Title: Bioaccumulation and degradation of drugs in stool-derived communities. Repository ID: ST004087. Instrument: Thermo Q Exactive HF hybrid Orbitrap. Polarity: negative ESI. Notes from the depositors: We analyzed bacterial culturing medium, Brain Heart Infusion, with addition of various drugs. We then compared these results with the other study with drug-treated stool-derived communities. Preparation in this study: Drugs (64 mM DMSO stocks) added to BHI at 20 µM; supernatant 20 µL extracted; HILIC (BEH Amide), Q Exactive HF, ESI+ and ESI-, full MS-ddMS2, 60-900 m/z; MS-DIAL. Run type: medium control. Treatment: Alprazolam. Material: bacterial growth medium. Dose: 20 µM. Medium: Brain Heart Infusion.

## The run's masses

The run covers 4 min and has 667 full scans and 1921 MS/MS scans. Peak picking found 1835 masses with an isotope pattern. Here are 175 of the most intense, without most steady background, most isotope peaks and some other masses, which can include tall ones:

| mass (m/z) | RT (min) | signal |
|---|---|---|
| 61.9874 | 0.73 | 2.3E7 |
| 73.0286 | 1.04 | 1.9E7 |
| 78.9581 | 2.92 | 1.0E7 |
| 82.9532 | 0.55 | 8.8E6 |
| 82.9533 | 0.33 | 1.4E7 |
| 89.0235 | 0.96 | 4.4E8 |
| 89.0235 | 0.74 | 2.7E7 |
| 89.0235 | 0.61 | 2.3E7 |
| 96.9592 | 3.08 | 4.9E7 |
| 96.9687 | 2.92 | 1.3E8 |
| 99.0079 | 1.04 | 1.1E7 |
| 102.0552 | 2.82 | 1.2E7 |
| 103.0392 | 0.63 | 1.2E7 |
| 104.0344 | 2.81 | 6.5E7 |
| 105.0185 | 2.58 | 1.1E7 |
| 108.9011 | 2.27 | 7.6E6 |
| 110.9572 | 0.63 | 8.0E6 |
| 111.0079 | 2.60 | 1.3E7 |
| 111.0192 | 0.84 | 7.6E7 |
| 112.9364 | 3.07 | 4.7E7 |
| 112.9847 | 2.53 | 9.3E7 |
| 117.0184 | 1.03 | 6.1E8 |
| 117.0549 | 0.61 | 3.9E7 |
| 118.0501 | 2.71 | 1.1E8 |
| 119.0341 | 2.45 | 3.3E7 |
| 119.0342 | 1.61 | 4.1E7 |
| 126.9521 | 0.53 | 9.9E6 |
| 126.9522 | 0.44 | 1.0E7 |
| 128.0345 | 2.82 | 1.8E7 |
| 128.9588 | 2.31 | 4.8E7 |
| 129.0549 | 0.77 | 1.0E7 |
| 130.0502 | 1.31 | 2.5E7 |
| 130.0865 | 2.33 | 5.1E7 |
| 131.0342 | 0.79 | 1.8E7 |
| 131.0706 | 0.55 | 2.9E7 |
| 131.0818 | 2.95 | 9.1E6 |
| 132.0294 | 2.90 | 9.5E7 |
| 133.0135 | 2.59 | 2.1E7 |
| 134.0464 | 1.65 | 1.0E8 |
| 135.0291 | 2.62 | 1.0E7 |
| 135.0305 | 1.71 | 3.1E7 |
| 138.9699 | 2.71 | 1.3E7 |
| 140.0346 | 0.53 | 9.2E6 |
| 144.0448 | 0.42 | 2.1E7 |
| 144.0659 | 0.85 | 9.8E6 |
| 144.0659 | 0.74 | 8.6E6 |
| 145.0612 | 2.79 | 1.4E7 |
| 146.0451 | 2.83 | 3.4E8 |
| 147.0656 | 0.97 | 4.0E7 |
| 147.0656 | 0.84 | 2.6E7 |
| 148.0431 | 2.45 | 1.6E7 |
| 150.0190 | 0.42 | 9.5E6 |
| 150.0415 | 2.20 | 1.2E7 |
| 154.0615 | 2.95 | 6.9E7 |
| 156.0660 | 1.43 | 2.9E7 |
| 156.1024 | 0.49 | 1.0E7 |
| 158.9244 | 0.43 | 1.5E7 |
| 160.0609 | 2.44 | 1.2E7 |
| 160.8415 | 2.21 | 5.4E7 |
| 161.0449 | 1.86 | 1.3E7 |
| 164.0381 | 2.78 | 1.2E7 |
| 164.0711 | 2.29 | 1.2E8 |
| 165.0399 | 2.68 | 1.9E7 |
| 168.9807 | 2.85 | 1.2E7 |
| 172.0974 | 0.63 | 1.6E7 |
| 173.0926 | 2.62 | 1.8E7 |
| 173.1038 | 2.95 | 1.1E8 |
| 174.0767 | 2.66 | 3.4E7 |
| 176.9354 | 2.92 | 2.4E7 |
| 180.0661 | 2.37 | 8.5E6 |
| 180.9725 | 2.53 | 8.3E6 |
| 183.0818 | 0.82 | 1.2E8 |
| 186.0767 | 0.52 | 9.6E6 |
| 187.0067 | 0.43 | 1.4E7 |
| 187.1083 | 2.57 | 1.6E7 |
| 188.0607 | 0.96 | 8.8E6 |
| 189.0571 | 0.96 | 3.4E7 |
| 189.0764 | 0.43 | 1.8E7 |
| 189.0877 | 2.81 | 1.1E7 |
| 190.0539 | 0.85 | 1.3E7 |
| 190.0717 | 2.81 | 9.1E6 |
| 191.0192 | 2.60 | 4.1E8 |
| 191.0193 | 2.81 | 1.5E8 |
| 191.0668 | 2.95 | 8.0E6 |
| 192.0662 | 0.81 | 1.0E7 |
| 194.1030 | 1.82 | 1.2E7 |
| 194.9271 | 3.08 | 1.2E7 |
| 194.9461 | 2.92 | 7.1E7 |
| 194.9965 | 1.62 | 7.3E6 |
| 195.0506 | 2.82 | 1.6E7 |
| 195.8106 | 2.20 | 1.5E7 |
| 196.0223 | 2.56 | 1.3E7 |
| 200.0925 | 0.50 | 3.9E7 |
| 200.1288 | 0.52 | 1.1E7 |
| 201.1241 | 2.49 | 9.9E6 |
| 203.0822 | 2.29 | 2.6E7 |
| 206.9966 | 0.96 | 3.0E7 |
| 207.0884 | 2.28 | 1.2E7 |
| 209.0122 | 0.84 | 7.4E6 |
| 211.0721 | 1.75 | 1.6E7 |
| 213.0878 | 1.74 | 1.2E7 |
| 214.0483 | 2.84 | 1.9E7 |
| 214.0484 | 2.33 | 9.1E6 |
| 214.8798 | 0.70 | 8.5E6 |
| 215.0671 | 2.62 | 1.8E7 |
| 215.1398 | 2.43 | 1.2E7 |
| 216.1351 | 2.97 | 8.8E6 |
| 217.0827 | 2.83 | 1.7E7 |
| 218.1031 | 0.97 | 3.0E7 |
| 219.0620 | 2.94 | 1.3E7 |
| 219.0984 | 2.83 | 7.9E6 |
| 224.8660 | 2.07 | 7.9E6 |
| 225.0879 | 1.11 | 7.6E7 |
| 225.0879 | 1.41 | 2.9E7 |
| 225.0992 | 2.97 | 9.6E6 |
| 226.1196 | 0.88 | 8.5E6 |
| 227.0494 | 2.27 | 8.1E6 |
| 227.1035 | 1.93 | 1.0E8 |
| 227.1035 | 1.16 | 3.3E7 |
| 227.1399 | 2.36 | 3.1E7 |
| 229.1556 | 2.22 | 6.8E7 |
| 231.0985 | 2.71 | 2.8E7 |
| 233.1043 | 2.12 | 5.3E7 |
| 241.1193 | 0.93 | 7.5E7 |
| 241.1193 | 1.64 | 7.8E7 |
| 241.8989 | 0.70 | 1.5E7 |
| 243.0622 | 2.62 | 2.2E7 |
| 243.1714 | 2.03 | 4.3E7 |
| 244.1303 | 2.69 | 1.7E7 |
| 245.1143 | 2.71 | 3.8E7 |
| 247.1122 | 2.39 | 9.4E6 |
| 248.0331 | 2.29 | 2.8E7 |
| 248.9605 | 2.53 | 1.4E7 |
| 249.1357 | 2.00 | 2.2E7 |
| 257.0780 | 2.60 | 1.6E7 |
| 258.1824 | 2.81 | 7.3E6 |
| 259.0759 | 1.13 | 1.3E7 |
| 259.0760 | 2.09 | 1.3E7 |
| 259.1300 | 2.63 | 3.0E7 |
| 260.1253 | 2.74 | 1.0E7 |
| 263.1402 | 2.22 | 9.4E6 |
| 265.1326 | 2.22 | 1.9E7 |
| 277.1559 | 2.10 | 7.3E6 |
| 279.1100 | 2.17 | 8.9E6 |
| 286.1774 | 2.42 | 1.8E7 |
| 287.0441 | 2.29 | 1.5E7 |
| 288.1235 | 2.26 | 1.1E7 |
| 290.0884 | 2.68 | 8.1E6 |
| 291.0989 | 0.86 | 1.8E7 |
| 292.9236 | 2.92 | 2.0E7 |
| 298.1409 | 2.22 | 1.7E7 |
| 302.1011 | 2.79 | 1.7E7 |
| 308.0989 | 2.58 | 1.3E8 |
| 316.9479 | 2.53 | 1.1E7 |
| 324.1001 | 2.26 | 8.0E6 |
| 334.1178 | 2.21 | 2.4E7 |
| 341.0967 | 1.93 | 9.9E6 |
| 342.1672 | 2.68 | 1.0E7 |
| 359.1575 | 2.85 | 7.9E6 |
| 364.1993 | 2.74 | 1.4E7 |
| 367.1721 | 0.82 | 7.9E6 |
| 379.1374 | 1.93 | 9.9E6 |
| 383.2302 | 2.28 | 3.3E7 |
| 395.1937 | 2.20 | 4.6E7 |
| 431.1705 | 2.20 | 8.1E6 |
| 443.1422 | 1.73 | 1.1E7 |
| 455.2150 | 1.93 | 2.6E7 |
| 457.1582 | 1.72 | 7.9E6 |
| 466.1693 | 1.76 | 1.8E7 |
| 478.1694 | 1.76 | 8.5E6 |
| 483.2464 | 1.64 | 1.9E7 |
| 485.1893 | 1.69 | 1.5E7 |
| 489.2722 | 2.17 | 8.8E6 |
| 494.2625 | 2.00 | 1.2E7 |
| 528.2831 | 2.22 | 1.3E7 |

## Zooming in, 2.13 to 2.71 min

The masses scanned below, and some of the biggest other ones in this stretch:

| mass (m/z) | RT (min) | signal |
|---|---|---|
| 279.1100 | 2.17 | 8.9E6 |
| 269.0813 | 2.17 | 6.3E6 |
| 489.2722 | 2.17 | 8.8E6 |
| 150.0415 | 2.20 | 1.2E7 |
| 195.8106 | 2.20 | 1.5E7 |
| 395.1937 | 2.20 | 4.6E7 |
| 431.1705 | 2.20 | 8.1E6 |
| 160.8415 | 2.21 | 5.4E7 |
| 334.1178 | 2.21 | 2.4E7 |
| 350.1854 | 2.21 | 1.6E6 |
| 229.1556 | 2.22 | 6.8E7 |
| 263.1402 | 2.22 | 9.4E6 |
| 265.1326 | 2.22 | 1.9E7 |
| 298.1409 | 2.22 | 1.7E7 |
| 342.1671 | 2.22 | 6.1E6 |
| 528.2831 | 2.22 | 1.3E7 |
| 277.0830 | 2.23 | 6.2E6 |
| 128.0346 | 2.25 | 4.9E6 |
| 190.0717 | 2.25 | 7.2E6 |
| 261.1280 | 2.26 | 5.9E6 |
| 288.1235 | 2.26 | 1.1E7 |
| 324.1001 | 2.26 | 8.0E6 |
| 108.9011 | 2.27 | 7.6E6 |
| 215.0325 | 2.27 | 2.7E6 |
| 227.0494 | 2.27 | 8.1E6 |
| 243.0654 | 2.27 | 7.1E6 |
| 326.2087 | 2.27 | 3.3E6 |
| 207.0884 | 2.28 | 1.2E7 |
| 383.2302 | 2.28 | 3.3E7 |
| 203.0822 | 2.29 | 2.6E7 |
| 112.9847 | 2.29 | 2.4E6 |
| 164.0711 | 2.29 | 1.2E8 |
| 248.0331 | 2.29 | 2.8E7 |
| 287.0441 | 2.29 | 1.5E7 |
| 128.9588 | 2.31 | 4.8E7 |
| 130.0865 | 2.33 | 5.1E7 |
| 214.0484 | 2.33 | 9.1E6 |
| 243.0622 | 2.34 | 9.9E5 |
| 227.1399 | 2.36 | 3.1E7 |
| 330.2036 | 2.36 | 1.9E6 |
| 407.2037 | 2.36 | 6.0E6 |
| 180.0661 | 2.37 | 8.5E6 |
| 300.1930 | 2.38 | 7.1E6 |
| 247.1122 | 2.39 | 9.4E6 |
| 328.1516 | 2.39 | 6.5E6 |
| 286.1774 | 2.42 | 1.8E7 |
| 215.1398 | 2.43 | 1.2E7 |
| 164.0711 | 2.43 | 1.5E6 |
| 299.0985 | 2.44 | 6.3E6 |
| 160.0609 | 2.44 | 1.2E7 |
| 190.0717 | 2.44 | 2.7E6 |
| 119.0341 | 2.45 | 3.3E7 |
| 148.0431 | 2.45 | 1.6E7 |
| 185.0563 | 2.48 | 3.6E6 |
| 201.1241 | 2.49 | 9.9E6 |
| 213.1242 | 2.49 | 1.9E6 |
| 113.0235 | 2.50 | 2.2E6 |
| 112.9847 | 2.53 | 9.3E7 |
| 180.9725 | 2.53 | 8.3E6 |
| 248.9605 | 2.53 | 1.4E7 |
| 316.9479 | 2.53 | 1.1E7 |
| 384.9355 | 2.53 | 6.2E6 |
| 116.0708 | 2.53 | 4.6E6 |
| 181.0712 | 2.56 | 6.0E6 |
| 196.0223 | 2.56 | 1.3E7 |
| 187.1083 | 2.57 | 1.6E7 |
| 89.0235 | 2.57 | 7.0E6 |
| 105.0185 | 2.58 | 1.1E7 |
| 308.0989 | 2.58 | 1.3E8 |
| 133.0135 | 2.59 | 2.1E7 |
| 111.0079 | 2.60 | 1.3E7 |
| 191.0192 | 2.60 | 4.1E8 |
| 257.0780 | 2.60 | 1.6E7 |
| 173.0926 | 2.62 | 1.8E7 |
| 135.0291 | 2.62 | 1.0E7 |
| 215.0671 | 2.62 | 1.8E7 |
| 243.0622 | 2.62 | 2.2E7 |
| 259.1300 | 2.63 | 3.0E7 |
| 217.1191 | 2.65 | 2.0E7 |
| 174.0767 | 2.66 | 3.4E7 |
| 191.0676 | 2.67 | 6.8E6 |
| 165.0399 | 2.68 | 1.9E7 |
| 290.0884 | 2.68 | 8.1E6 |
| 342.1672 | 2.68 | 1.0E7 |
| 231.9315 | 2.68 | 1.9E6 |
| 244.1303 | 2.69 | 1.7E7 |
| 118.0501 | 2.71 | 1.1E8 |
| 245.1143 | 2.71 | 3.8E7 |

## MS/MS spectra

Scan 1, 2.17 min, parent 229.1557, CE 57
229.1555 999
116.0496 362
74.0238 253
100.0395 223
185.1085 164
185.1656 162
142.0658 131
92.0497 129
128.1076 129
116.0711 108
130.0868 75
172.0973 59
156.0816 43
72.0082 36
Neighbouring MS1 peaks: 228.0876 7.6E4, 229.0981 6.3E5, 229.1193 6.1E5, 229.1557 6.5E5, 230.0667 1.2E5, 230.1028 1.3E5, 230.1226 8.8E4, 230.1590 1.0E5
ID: C11H21N2O3-; most likely C11H22N2O3 as [M-H]-. No structure assigned.
Structure candidates for C11H22N2O3 [M-H]-, most likely first:
Valylleucine, CC(C)CC(NC(=O)C(N)C(C)C)C(=O)O 0.10
ValylIsoleucine, CCC(C)C(NC(=O)C(N)C(C)C)C(=O)O 0.06
2-(3-aminopentanoylamino)-4-methylpentanoic acid, CCC(N)CC(=O)NC(CC(C)C)C(=O)O 0.03
none of these 0.81
Peak assignments:
229.1555 = C11H21N2O3- (precursor)
185.1656 = C10H21N2O-
172.0973 = C8H14NO3-
130.0868 = C6H12NO2-
128.1076 = C7H14NO-
116.0711 = C5H10NO2-
116.0496 = C8H6N-
100.0395 = C4H6NO2-
92.0497 = C6H6N-
74.0238 = C2H4NO2-
72.0082 = C2H2NO2-

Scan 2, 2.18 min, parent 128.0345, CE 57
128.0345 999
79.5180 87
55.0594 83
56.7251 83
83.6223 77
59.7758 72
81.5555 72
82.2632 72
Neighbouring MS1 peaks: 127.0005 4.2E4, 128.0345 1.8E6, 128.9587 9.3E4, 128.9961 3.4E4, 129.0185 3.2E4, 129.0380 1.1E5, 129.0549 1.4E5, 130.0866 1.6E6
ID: The ion is C5H6NO3-. This scan alone may not settle the call.

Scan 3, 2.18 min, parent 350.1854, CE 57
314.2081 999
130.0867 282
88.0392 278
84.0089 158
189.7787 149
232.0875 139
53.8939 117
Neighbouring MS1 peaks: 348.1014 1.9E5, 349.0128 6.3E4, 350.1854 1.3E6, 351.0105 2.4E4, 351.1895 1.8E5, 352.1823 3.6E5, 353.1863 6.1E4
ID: C15H29ClN3O4-; most likely C15H29N3O4 as [M+Cl]-. No structure assigned.
Structure candidates for C15H29N3O4 [M+Cl]-, most likely first:
Leu-Leu-Ala, CC(C)CC(N)C(=O)NC(CC(C)C)C(=O)NC(C)C(=O)O 0.10
Ile-Ile-Ala, CCC(C)C(N)C(=O)NC(C(=O)NC(C)C(=O)O)C(C)CC 0.08
Leu-Ile-Ala, CCC(C)C(NC(=O)C(N)CC(C)C)C(=O)NC(C)C(=O)O 0.05
Ile-Leu-Ala, CCC(C)C(N)C(=O)NC(CC(C)C)C(=O)NC(C)C(=O)O 0.04
Ile-Ala-Leu, CCC(C)C(N)C(=O)NC(C)C(=O)NC(CC(C)C)C(=O)O 0.04
none of these 0.69
Peak assignments:
314.2081 = C15H28N3O4-
232.0875 = C14H15ClN-
130.0867 = C6H12NO2-
88.0392 = C3H6NO2-
84.0089 = C3H2NO2-

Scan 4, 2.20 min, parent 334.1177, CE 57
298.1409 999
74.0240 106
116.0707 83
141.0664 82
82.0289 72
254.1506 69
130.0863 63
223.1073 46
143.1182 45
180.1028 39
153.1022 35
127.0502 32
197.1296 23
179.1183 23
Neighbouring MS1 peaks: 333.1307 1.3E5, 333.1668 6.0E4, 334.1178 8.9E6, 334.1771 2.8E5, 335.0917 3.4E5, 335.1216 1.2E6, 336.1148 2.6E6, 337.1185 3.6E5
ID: C13H21ClN3O5-; most likely C13H21N3O5 as [M+Cl]-. No structure assigned.
Structure candidates for C13H21N3O5 [M+Cl]-, most likely first:
CC(C)CC(NC(=O)C1CCC(=O)N1)C(=O)NCC(=O)O (in silico) 0.14
CCC(C)C(NC(=O)C1CCC(=O)N1)C(=O)NCC(=O)O (in silico) 0.05
none of these 0.81
Peak assignments:
298.1409 = C13H20N3O5-
254.1506 = C12H20N3O3-
143.1182 = C7H15N2O-
141.0664 = C6H9N2O2-
130.0863 = C6H12NO2-
116.0707 = C5H10NO2-
82.0289 = C4H4NO-
74.0240 = C2H4NO2-

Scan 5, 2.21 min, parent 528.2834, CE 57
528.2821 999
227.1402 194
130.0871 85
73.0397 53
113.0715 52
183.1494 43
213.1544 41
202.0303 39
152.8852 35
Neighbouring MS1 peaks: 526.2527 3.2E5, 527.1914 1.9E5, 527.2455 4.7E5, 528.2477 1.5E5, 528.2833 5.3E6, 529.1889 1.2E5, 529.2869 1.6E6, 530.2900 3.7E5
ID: C27H38N5O6-; most likely C27H39N5O6 as [M-H]-. No structure assigned. Class: Polypeptides. This scan alone may not settle the call.
Structure candidates for C27H39N5O6 [M-H]-, most likely first:
CC(C)CC(NC(=O)C1CCCN1C(=O)C(Cc1ccccc1)NC(=O)C1CCCN1C(=O)CN)C(=O)O 0.15
CCC(C)C(NC(=O)C1CCCN1C(=O)C(Cc1ccccc1)NC(=O)C1CCCN1C(=O)CN)C(=O)O 0.08
none of these 0.77
Peak assignments:
528.2821 = C27H38N5O6- (precursor)
227.1402 = C11H19N2O3-
183.1494 = C10H19N2O-
130.0871 = C6H12NO2-
113.0715 = C5H9N2O-
73.0397 = C2H5N2O-

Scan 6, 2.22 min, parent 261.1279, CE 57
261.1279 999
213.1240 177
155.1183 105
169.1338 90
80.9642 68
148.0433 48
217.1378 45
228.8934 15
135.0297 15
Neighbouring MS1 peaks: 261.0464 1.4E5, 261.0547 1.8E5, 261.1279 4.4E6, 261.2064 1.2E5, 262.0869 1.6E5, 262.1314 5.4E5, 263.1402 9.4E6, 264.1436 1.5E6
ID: Tentatively Leu-met, CSCCC(NC(=O)C(N)CC(C)C)C(=O)O or a related isomer (C11H22N2O3S, [M-H]-). Class: Carboxylic acids and derivatives.
Structure candidates for C11H22N2O3S [M-H]-, most likely first:
H-Ile-Met-OH, CCC(C)C(N)C(=O)NC(CCSC)C(=O)O 0.18
Leu-met, CSCCC(NC(=O)C(N)CC(C)C)C(=O)O 0.18
none of these 0.64
Peak assignments:
261.1279 = C11H21N2O3S- (precursor)
217.1378 = C10H21N2OS-
213.1240 = C10H17N2O3-
169.1338 = C9H17N2O-
155.1183 = C8H15N2O-
148.0433 = C5H10NO2S-
80.9642 = HO3S-

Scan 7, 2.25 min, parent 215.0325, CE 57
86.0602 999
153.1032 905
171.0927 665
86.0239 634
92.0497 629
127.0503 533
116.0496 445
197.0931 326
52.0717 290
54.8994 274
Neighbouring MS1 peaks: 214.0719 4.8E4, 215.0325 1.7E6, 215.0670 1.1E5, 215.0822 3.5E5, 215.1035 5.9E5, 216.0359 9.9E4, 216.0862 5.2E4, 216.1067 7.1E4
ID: Ion formula probably C10H8NaO4-. Another ion of the same compound would help confirm this. Much of the strong signal is not assigned to this ion.

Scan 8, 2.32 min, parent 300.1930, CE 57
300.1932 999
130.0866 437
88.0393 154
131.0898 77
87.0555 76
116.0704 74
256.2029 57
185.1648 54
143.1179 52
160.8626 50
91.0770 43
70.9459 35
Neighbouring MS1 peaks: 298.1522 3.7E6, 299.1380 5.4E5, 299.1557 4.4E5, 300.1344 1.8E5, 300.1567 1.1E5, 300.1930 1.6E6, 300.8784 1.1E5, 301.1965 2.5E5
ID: C14H26N3O4-; most likely C14H27N3O4 as [M-H]-. No structure assigned.
Structure candidates for C14H27N3O4 [M-H]-, most likely first:
Ala-Val-Ile, CCC(C)C(NC(=O)C(NC(=O)C(C)N)C(C)C)C(=O)O 0.10
Ala-Val-Leu, CC(C)CC(NC(=O)C(NC(=O)C(C)N)C(C)C)C(=O)O 0.08
none of these 0.82
Peak assignments:
300.1932 = C14H26N3O4- (precursor)
256.2029 = C13H26N3O2-
185.1648 = C10H21N2O-
143.1179 = C7H15N2O-
130.0866 = C6H12NO2-
116.0704 = C5H10NO2-
91.0770 = C4H11O2-
88.0393 = C3H6NO2-
87.0555 = C3H7N2O-

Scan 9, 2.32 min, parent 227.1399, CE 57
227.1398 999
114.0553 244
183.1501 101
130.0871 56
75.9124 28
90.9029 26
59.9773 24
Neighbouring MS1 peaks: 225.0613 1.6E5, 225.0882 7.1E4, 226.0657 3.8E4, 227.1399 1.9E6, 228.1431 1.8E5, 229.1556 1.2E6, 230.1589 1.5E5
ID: C11H19N2O3-; most likely C11H20N2O3 as [M-H]-. No structure assigned. Class: Carboxylic acids and derivatives.
Peak assignments:
227.1398 = C11H19N2O3- (precursor)
183.1501 = C10H19N2O-
130.0871 = C6H12NO2-
114.0553 = C5H8NO2-

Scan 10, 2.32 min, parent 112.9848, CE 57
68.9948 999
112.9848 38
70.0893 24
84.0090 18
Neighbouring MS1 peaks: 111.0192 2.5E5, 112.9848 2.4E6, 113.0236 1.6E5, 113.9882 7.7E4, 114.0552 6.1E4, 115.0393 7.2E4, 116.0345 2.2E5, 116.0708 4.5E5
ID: Tentatively Trifluoroacetic acid, O=C(O)C(F)(F)F (C2HF3O2, [M-H]-).
Structure candidates for C2HF3O2 [M-H]-, most likely first:
Trifluoroacetic acid, O=C(O)C(F)(F)F 0.60
none of these 0.40
Peak assignments:
112.9848 = C2F3O2- (precursor)
68.9948 = CF3-

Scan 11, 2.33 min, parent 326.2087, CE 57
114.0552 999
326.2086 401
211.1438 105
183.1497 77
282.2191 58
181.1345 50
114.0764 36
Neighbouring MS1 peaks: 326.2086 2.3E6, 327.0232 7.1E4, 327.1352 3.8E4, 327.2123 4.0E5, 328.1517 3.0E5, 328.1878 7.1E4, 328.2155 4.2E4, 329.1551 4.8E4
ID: C16H28N3O4-; most likely C16H29N3O4 as [M-H]-. No structure assigned. Class: Carboxylic acids and derivatives.
Peak assignments:
326.2086 = C16H28N3O4- (precursor)
282.2191 = C15H28N3O2-
211.1438 = C11H19N2O2-
183.1497 = C10H19N2O-
181.1345 = C10H17N2O-
114.0552 = C5H8NO2-

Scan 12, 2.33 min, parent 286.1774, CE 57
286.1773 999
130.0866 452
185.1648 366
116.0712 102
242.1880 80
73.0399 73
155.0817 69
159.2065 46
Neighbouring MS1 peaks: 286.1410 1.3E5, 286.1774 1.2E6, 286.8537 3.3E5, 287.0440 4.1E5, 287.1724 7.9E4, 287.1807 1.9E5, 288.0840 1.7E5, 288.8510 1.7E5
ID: C13H24N3O4-; most likely C13H25N3O4 as [M-H]-. No structure assigned.
Structure candidates for C13H25N3O4 [M-H]-, most likely first:
Gly-Val-Leu, CC(C)CC(NC(=O)C(NC(=O)CN)C(C)C)C(=O)O 0.05
Gly-Val-Ile, CCC(C)C(NC(=O)C(NC(=O)CN)C(C)C)C(=O)O 0.05
none of these 0.90
Peak assignments:
286.1773 = C13H24N3O4- (precursor)
242.1880 = C12H24N3O2-
185.1648 = C10H21N2O-
155.0817 = C7H11N2O2-
130.0866 = C6H12NO2-
116.0712 = C5H10NO2-
73.0399 = C2H5N2O-

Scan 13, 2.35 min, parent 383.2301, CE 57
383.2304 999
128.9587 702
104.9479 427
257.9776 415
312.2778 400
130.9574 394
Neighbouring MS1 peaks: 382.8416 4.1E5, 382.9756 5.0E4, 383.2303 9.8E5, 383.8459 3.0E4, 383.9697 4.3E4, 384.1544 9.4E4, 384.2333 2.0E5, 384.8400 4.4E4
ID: The ion is C18H31N4O5-. This scan alone may not settle the call. Much of the strong signal is not assigned to this ion.

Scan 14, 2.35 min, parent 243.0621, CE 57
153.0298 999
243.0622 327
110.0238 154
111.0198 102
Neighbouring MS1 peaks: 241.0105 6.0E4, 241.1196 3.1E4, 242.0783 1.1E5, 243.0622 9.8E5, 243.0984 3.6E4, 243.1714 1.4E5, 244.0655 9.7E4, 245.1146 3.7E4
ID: C9H12N2O6, seen as [M-H]-; assigned to Pseudouridine, O=c1[nH]cc(C2OC(CO)C(O)C2O)c(=O)[nH]1. Class: Nucleoside and nucleotide analogues.
Structure candidates for C9H12N2O6 [M-H]-, most likely first:
Pseudouridine, O=c1[nH]cc(C2OC(CO)C(O)C2O)c(=O)[nH]1 0.94
none of these 0.06
Peak assignments:
243.0622 = C9H11N2O6- (precursor)
153.0298 = C6H5N2O3-
111.0198 = C4H3N2O2- from *c1c[nH]c(=O)[nH]c1=O
110.0238 = C5H4NO2-

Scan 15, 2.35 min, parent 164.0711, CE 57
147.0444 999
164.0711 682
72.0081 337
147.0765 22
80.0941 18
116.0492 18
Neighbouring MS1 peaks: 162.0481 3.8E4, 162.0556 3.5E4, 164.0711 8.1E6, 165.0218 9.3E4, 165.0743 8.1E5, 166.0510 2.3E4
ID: The ion is C9H10NO2-. Class: Carboxylic acids and derivatives.
Peak assignments:
164.0711 = C9H10NO2- (precursor)
147.0444 = C9H7O2-
72.0081 = C2H2NO2-

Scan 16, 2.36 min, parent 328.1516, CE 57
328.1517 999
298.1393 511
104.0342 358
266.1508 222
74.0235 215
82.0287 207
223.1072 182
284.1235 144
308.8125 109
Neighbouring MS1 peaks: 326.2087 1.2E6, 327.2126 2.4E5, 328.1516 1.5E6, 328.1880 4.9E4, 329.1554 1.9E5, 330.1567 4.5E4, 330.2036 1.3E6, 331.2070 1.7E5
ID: C14H22N3O6-; most likely C14H23N3O6 as [M-H]-. No structure assigned.
Peak assignments:
328.1517 = C14H22N3O6- (precursor)
298.1393 = C13H20N3O5-
284.1235 = C12H18N3O5-
266.1508 = C13H20N3O3-
223.1072 = C11H15N2O3-
104.0342 = C3H6NO3-
82.0287 = C4H4NO-
74.0235 = C2H4NO2-

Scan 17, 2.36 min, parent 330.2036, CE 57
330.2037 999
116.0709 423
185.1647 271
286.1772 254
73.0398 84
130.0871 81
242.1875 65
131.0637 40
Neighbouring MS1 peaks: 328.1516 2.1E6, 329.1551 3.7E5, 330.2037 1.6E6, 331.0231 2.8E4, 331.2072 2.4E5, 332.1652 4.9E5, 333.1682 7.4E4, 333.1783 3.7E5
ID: C15H28N3O5-; most likely C15H29N3O5 as [M-H]-. No structure assigned.
Structure candidates for C15H29N3O5 [M-H]-, most likely first:
Thr-Leu-Val, CC(C)CC(NC(=O)C(N)C(C)O)C(=O)NC(C(=O)O)C(C)C 0.15
Thr-Ile-Val, CCC(C)C(NC(=O)C(N)C(C)O)C(=O)NC(C(=O)O)C(C)C 0.13
none of these 0.72
Peak assignments:
330.2037 = C15H28N3O5- (precursor)
185.1647 = C10H21N2O-
130.0871 = C6H12NO2-
116.0709 = C5H10NO2-
73.0398 = C2H5N2O-

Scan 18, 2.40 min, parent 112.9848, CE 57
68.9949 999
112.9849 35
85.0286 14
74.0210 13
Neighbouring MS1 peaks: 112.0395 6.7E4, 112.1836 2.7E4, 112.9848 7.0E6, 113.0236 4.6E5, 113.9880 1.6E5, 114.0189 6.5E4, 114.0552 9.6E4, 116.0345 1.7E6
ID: Tentatively Trifluoroacetic acid, O=C(O)C(F)(F)F (C2HF3O2, [M-H]-).
Structure candidates for C2HF3O2 [M-H]-, most likely first:
Trifluoroacetic acid, O=C(O)C(F)(F)F 0.60
none of these 0.40
Peak assignments:
112.9849 = C2F3O2- (precursor)
68.9949 = CF3-

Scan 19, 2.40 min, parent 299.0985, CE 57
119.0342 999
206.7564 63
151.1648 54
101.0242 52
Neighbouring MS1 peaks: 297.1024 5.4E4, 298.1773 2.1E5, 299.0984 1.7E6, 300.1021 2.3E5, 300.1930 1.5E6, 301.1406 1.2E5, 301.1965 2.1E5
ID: Ion formula probably C10H19O10-.
Peak assignments:
119.0342 = C4H7O4-
101.0242 = C4H5O3-

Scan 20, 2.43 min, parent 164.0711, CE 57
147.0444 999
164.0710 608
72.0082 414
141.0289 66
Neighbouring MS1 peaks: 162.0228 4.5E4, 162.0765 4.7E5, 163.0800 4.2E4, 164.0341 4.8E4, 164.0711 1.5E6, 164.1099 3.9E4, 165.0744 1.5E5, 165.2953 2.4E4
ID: C9H10NO2-; most likely C9H11NO2 as [M-H]-. No structure assigned.
Peak assignments:
164.0710 = C9H10NO2- (precursor)
147.0444 = C9H7O2-
72.0082 = C2H2NO2-

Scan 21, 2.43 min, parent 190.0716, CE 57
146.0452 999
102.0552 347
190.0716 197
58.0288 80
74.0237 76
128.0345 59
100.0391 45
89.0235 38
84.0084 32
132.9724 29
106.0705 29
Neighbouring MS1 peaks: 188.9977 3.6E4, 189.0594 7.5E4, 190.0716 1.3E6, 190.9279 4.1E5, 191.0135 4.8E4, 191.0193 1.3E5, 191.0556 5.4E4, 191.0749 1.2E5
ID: The ion is C7H12NO5-. Class: Carboxylic acids and derivatives.
Peak assignments:
190.0716 = C7H12NO5- (precursor)
146.0452 = C5H8NO4-
128.0345 = C5H6NO3-
102.0552 = C4H8NO2-
100.0391 = C4H6NO2-
74.0237 = C2H4NO2-
58.0288 = C2H4NO-

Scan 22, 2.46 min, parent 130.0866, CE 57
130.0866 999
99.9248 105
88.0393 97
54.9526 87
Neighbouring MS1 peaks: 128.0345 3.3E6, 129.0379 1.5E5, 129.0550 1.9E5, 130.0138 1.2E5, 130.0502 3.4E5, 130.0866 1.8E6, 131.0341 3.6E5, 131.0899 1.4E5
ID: The ion is C6H12NO2-. This scan alone may not settle the call.

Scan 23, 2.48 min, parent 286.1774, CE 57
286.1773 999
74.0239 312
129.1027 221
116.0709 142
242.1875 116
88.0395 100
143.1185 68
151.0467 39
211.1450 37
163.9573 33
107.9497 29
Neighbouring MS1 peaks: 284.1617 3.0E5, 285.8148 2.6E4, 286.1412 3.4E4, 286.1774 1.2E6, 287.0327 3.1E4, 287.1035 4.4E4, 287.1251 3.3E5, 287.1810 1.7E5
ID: The ion is C13H24N3O4-. Class: Polypeptides. May be an in-source fragment.
Peak assignments:
286.1773 = C13H24N3O4- (precursor)
242.1875 = C12H24N3O2-
211.1450 = C11H19N2O2-
143.1185 = C7H15N2O-
129.1027 = C6H13N2O-
116.0709 = C5H10NO2-
88.0395 = C3H6NO2-
74.0239 = C2H4NO2-

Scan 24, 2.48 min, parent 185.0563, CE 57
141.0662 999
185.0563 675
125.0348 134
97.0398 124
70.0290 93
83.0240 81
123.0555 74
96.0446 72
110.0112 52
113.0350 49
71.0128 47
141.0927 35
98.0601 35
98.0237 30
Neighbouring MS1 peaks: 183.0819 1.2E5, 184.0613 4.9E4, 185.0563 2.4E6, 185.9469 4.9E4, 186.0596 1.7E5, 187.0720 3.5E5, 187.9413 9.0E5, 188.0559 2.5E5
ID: The ion is C7H9N2O4-. Class: Carboxylic acids and derivatives.
Peak assignments:
185.0563 = C7H9N2O4- (precursor)
141.0662 = C6H9N2O2-
125.0348 = C5H5N2O2-
123.0555 = C6H7N2O-
113.0350 = C4H5N2O2-
97.0398 = C4H5N2O-
96.0446 = C5H6NO-
83.0240 = C3H3N2O-
71.0128 = C3H3O2-
70.0290 = C3H4NO-

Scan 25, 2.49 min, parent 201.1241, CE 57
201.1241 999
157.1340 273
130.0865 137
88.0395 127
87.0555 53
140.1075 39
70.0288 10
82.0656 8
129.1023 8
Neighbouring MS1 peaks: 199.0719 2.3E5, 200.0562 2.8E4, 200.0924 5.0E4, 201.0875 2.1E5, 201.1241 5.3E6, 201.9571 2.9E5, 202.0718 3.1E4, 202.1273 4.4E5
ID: Putatively Ala-Leu (C9H18N2O3, [M-H]-): CC(C)CC(NC(=O)C(C)N)C(=O)O Could also be Ala-Ile (CCC(C)C(NC(=O)C(C)N)C(=O)O). (Carboxylic acids and derivatives).
Peak assignments:
201.1241 = C9H17N2O3- (precursor)
157.1340 = C8H17N2O-
140.1075 = C8H14NO-
130.0865 = C6H12NO2-
87.0555 = C3H7N2O-
70.0288 = C3H4NO-

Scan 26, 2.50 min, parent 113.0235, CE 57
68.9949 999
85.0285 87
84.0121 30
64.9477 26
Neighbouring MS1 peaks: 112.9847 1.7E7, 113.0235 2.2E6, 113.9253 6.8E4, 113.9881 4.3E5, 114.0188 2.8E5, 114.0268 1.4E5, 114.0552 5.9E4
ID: Ion formula probably C5H5O3-. Much of the strong signal is not assigned to this ion. The spectrum may be mixed.

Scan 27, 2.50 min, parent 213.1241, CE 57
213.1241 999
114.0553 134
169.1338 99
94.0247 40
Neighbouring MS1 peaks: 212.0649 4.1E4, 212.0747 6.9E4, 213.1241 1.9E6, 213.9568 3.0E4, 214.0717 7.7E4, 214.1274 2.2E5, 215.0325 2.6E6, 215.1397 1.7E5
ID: C10H17N2O3-; most likely C10H18N2O3 as [M-H]-. No structure assigned.
Structure candidates for C10H18N2O3 [M-H]-, most likely first:
Valylproline, CC(C)C(N)C(=O)N1CCCC1C(=O)O 0.08
Dethiobiotin, CC1NC(=O)NC1CCCCCC(=O)O 0.03
none of these 0.89
Peak assignments:
213.1241 = C10H17N2O3- (precursor)
169.1338 = C9H17N2O-
114.0553 = C5H8NO2-

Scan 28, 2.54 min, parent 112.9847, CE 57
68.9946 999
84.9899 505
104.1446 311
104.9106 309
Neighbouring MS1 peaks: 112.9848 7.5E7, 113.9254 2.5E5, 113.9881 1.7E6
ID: Ion formula probably C2F3O2-.
Structure candidates for C2HF3O2 [M-H]-, most likely first:
Trifluoroacetic acid, O=C(O)C(F)(F)F 0.49
none of these 0.51
Peak assignments:
84.9899 = CF3O-
68.9946 = CF3-

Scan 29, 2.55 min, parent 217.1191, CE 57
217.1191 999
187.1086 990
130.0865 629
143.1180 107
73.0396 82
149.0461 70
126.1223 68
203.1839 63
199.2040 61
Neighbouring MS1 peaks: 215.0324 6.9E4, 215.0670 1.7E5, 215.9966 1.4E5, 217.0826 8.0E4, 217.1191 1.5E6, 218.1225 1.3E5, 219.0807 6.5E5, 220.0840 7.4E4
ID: Likely Serylleucine, CC(C)CC(NC(=O)C(N)CO)C(=O)O or a close isomer (C9H18N2O4, [M-H]-). Class: Carboxylic acids and derivatives.
Structure candidates for C9H18N2O4 [M-H]-, most likely first:
Serylleucine, CC(C)CC(NC(=O)C(N)CO)C(=O)O 0.39
Ser-Ile, CCC(C)C(NC(=O)C(N)CO)C(=O)O 0.12
none of these 0.49
Peak assignments:
217.1191 = C9H17N2O4- (precursor)
187.1086 = C8H15N2O3-
143.1180 = C7H15N2O-
130.0865 = C6H12NO2-
73.0396 = C2H5N2O-

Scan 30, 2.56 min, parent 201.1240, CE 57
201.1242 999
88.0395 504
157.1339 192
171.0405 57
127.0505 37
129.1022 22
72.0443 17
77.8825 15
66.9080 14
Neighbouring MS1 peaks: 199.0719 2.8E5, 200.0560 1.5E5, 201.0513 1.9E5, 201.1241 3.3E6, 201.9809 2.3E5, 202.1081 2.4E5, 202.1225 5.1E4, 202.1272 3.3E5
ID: C9H17N2O3-; most likely C9H18N2O3 as [M-H]-. No structure assigned. Class: Carboxylic acids and derivatives.
Peak assignments:
201.1242 = C9H17N2O3- (precursor)
157.1339 = C8H17N2O-
129.1022 = C6H13N2O-
127.0505 = C5H7N2O2-
88.0395 = C3H6NO2-

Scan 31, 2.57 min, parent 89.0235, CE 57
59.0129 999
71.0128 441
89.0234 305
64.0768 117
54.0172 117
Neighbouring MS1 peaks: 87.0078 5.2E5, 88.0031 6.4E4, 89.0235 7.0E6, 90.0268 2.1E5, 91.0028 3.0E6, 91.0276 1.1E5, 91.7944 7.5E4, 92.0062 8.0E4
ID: C3H5O3-; most likely C3H6O3 as [M-H]-. No structure assigned. This scan alone may not settle the call.
Structure candidates for C3H6O3 [M-H]-, most likely first:
Dihydroxyacetone, O=C(CO)CO 0.06
3-hydroxypropionic acid, O=C(O)CCO 0.04
none of these 0.90
Peak assignments:
89.0234 = C3H5O3- (precursor)
71.0128 = C3H3O2-
59.0129 = C2H3O2-

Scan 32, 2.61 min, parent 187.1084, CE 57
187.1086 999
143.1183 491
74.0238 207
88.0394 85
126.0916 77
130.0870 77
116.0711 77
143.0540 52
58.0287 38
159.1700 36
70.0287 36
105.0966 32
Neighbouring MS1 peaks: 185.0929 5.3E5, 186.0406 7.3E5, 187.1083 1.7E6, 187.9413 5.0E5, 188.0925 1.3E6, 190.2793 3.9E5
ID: C8H15N2O3-; most likely C8H16N2O3 as [M-H]-. No structure assigned. Class: Carboxylic acids and derivatives.
Structure candidates for C8H16N2O3 [M-H]-, most likely first:
Gly-Leu, CC(C)CC(NC(=O)CN)C(=O)O 0.22
Ala-Val, CC(N)C(=O)NC(C(=O)O)C(C)C 0.09
Gly-Ile, CCC(C)C(NC(=O)CN)C(=O)O 0.06
none of these 0.63
Peak assignments:
187.1086 = C8H15N2O3- (precursor)
143.1183 = C7H15N2O-
130.0870 = C6H12NO2-
126.0916 = C7H12NO-
116.0711 = C5H10NO2-
88.0394 = C3H6NO2-
74.0238 = C2H4NO2-
70.0287 = C3H4NO-
58.0287 = C2H4NO-

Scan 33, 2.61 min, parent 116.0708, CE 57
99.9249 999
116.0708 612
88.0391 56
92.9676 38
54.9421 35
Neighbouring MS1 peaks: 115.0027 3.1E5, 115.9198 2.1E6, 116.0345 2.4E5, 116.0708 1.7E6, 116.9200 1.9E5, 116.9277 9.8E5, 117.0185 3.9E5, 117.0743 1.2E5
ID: The ion is C5H10NO2-. This scan alone may not settle the call. The spectrum may be mixed.

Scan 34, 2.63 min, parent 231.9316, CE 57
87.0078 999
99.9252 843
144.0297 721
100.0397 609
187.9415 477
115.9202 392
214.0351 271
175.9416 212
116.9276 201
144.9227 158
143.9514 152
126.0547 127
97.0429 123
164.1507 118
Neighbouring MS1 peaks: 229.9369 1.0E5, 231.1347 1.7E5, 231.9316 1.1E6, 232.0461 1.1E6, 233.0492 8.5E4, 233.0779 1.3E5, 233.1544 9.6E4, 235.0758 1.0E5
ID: Reads as inorganic or metal-containing ion. This scan alone may not settle the call. The spectrum may be mixed.

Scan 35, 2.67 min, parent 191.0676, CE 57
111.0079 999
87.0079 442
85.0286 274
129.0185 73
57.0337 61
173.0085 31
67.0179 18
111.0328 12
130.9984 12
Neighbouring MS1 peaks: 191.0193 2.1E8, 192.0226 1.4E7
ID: Ion formula probably C6H11N2O5-. The spectrum may be mixed.
Peak assignments:
129.0185 = C5H5O4-
111.0079 = C5H3O3-
87.0079 = C3H3O3-
85.0286 = C4H5O2-
57.0337 = C3H5O-

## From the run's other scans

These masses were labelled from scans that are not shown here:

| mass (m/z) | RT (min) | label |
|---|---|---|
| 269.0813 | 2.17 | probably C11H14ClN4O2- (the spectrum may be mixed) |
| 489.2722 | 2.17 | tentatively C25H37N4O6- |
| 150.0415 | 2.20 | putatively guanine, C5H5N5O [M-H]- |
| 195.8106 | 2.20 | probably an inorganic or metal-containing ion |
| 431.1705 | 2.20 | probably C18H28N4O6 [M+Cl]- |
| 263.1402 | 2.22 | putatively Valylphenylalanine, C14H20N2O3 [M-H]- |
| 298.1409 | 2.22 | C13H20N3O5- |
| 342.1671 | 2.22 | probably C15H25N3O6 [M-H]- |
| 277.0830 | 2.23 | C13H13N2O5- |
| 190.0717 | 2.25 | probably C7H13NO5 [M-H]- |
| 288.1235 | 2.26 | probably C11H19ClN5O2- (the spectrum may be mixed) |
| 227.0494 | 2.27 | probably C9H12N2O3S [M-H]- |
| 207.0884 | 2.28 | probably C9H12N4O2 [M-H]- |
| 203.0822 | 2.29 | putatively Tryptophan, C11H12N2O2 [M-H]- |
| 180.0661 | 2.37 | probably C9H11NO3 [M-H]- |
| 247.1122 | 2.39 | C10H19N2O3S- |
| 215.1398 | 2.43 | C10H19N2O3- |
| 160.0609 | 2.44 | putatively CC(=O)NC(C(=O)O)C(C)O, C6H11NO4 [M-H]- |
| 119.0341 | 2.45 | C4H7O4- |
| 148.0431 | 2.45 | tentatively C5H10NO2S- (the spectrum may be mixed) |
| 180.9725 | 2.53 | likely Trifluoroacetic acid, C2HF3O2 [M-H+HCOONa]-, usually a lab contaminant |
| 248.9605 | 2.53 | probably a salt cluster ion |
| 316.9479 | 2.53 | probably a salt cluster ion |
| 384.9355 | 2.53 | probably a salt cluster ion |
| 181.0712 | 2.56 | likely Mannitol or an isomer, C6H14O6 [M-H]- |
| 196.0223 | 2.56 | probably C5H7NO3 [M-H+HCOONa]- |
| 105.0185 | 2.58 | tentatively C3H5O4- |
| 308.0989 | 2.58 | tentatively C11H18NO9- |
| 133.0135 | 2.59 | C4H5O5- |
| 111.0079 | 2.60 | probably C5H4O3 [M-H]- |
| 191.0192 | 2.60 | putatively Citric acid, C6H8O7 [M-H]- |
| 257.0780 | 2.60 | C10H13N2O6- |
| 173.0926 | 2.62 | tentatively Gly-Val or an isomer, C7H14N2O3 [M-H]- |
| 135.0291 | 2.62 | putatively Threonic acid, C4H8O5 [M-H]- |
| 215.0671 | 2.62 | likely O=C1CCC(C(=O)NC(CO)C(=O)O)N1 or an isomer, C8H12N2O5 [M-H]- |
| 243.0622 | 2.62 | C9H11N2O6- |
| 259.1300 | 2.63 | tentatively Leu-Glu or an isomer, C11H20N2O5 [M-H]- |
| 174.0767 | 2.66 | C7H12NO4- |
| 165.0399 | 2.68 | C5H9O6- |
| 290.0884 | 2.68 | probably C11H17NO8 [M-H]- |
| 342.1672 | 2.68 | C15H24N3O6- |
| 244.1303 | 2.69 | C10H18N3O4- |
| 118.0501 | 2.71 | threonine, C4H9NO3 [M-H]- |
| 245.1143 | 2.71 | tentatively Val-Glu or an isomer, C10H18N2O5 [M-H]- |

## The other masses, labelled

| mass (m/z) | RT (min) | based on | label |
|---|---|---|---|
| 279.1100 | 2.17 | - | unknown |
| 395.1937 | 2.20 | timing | probably [M-H]- of the molecule that gives 431.1705 (C18H28N4O6) |
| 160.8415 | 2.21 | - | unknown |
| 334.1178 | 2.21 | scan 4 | probably C13H21N3O5 [M+Cl]- |
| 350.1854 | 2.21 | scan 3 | probably C15H29N3O4 [M+Cl]- |
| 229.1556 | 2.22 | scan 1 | probably C11H22N2O3 [M-H]- |
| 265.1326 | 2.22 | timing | probably [M+Cl]- of the molecule that gives 229.1556 (C11H22N2O3) |
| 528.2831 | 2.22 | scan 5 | probably C27H39N5O6 [M-H]- |
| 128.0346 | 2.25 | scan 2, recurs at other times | probably C5H6NO3- (perhaps background, or a peak's tail) |
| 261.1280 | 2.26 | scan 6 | tentatively Leu-met or an isomer, C11H22N2O3S [M-H]- |
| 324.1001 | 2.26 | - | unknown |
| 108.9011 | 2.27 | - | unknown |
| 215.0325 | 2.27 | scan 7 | tentatively C10H8NaO4- (the spectrum may be mixed) |
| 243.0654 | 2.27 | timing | probably [M+Cl]- of the molecule that gives 207.0884 (C9H12N4O2) |
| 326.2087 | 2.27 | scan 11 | probably C16H29N3O4 [M-H]- |
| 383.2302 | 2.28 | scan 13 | probably C18H31N4O5- (the spectrum may be mixed) |
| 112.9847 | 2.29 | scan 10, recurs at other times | tentatively Trifluoroacetic acid, C2HF3O2 [M-H]-, usually a lab contaminant (perhaps background, or a peak's tail) |
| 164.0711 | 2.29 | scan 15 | C9H10NO2- |
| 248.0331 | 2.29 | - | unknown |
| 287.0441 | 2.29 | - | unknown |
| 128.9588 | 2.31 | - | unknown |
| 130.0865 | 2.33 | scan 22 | probably C6H12NO2- |
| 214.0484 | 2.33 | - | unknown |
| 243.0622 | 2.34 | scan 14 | Pseudouridine, C9H12N2O6 [M-H]- |
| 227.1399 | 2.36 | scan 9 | probably C11H20N2O3 [M-H]- |
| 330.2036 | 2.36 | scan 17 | probably C15H29N3O5 [M-H]- |
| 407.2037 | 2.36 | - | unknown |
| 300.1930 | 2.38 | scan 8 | probably C14H27N3O4 [M-H]- |
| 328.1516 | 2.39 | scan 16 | probably C14H23N3O6 [M-H]- |
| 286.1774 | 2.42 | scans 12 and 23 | probably C13H25N3O4 [M-H]- |
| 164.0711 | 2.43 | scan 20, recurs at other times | probably C9H11NO2 [M-H]- (perhaps background, or a peak's tail) |
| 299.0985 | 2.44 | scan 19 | tentatively C10H19O10- |
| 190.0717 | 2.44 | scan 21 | C7H12NO5- |
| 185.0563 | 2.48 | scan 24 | C7H9N2O4- |
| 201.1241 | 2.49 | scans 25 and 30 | putatively Ala-Leu or an isomer, C9H18N2O3 [M-H]- |
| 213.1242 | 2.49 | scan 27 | probably C10H18N2O3 [M-H]- |
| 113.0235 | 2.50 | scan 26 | tentatively C5H5O3- (the spectrum may be mixed) |
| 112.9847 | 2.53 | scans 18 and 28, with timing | probably [M-H]- of the molecule that gives 180.9725 (likely Trifluoroacetic acid), usually a lab contaminant |
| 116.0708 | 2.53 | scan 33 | probably C5H10NO2- (the spectrum may be mixed) |
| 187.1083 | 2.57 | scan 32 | probably C8H16N2O3 [M-H]- |
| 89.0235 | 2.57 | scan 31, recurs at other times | probably C3H6O3 [M-H]- (perhaps background, or a peak's tail) |
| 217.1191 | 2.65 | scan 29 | likely Serylleucine or an isomer, C9H18N2O4 [M-H]- |
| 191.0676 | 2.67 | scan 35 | tentatively C6H11N2O5- (the spectrum may be mixed) |
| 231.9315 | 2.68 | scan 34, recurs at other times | probably an inorganic or metal-containing ion (perhaps background, or a peak's tail) |

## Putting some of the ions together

- At 2.20 min, 2 masses probably come from one molecule, C18H28N4O6: 431.1705 [M+Cl]- and 395.1937 [M-H]-.
- At 2.22 min, 2 masses probably come from one molecule, C11H22N2O3: 229.1556 [M-H]- and 265.1326 [M+Cl]-.
- At 2.28 min, 2 masses probably come from one molecule, C9H12N4O2: 207.0884 [M-H]- and 243.0654 [M+Cl]-.
- At 2.53 min, 2 masses probably come from one molecule, likely Trifluoroacetic acid (C2HF3O2), usually a lab contaminant: 180.9725 [M-H+HCOONa]- and 112.9847 [M-H]-.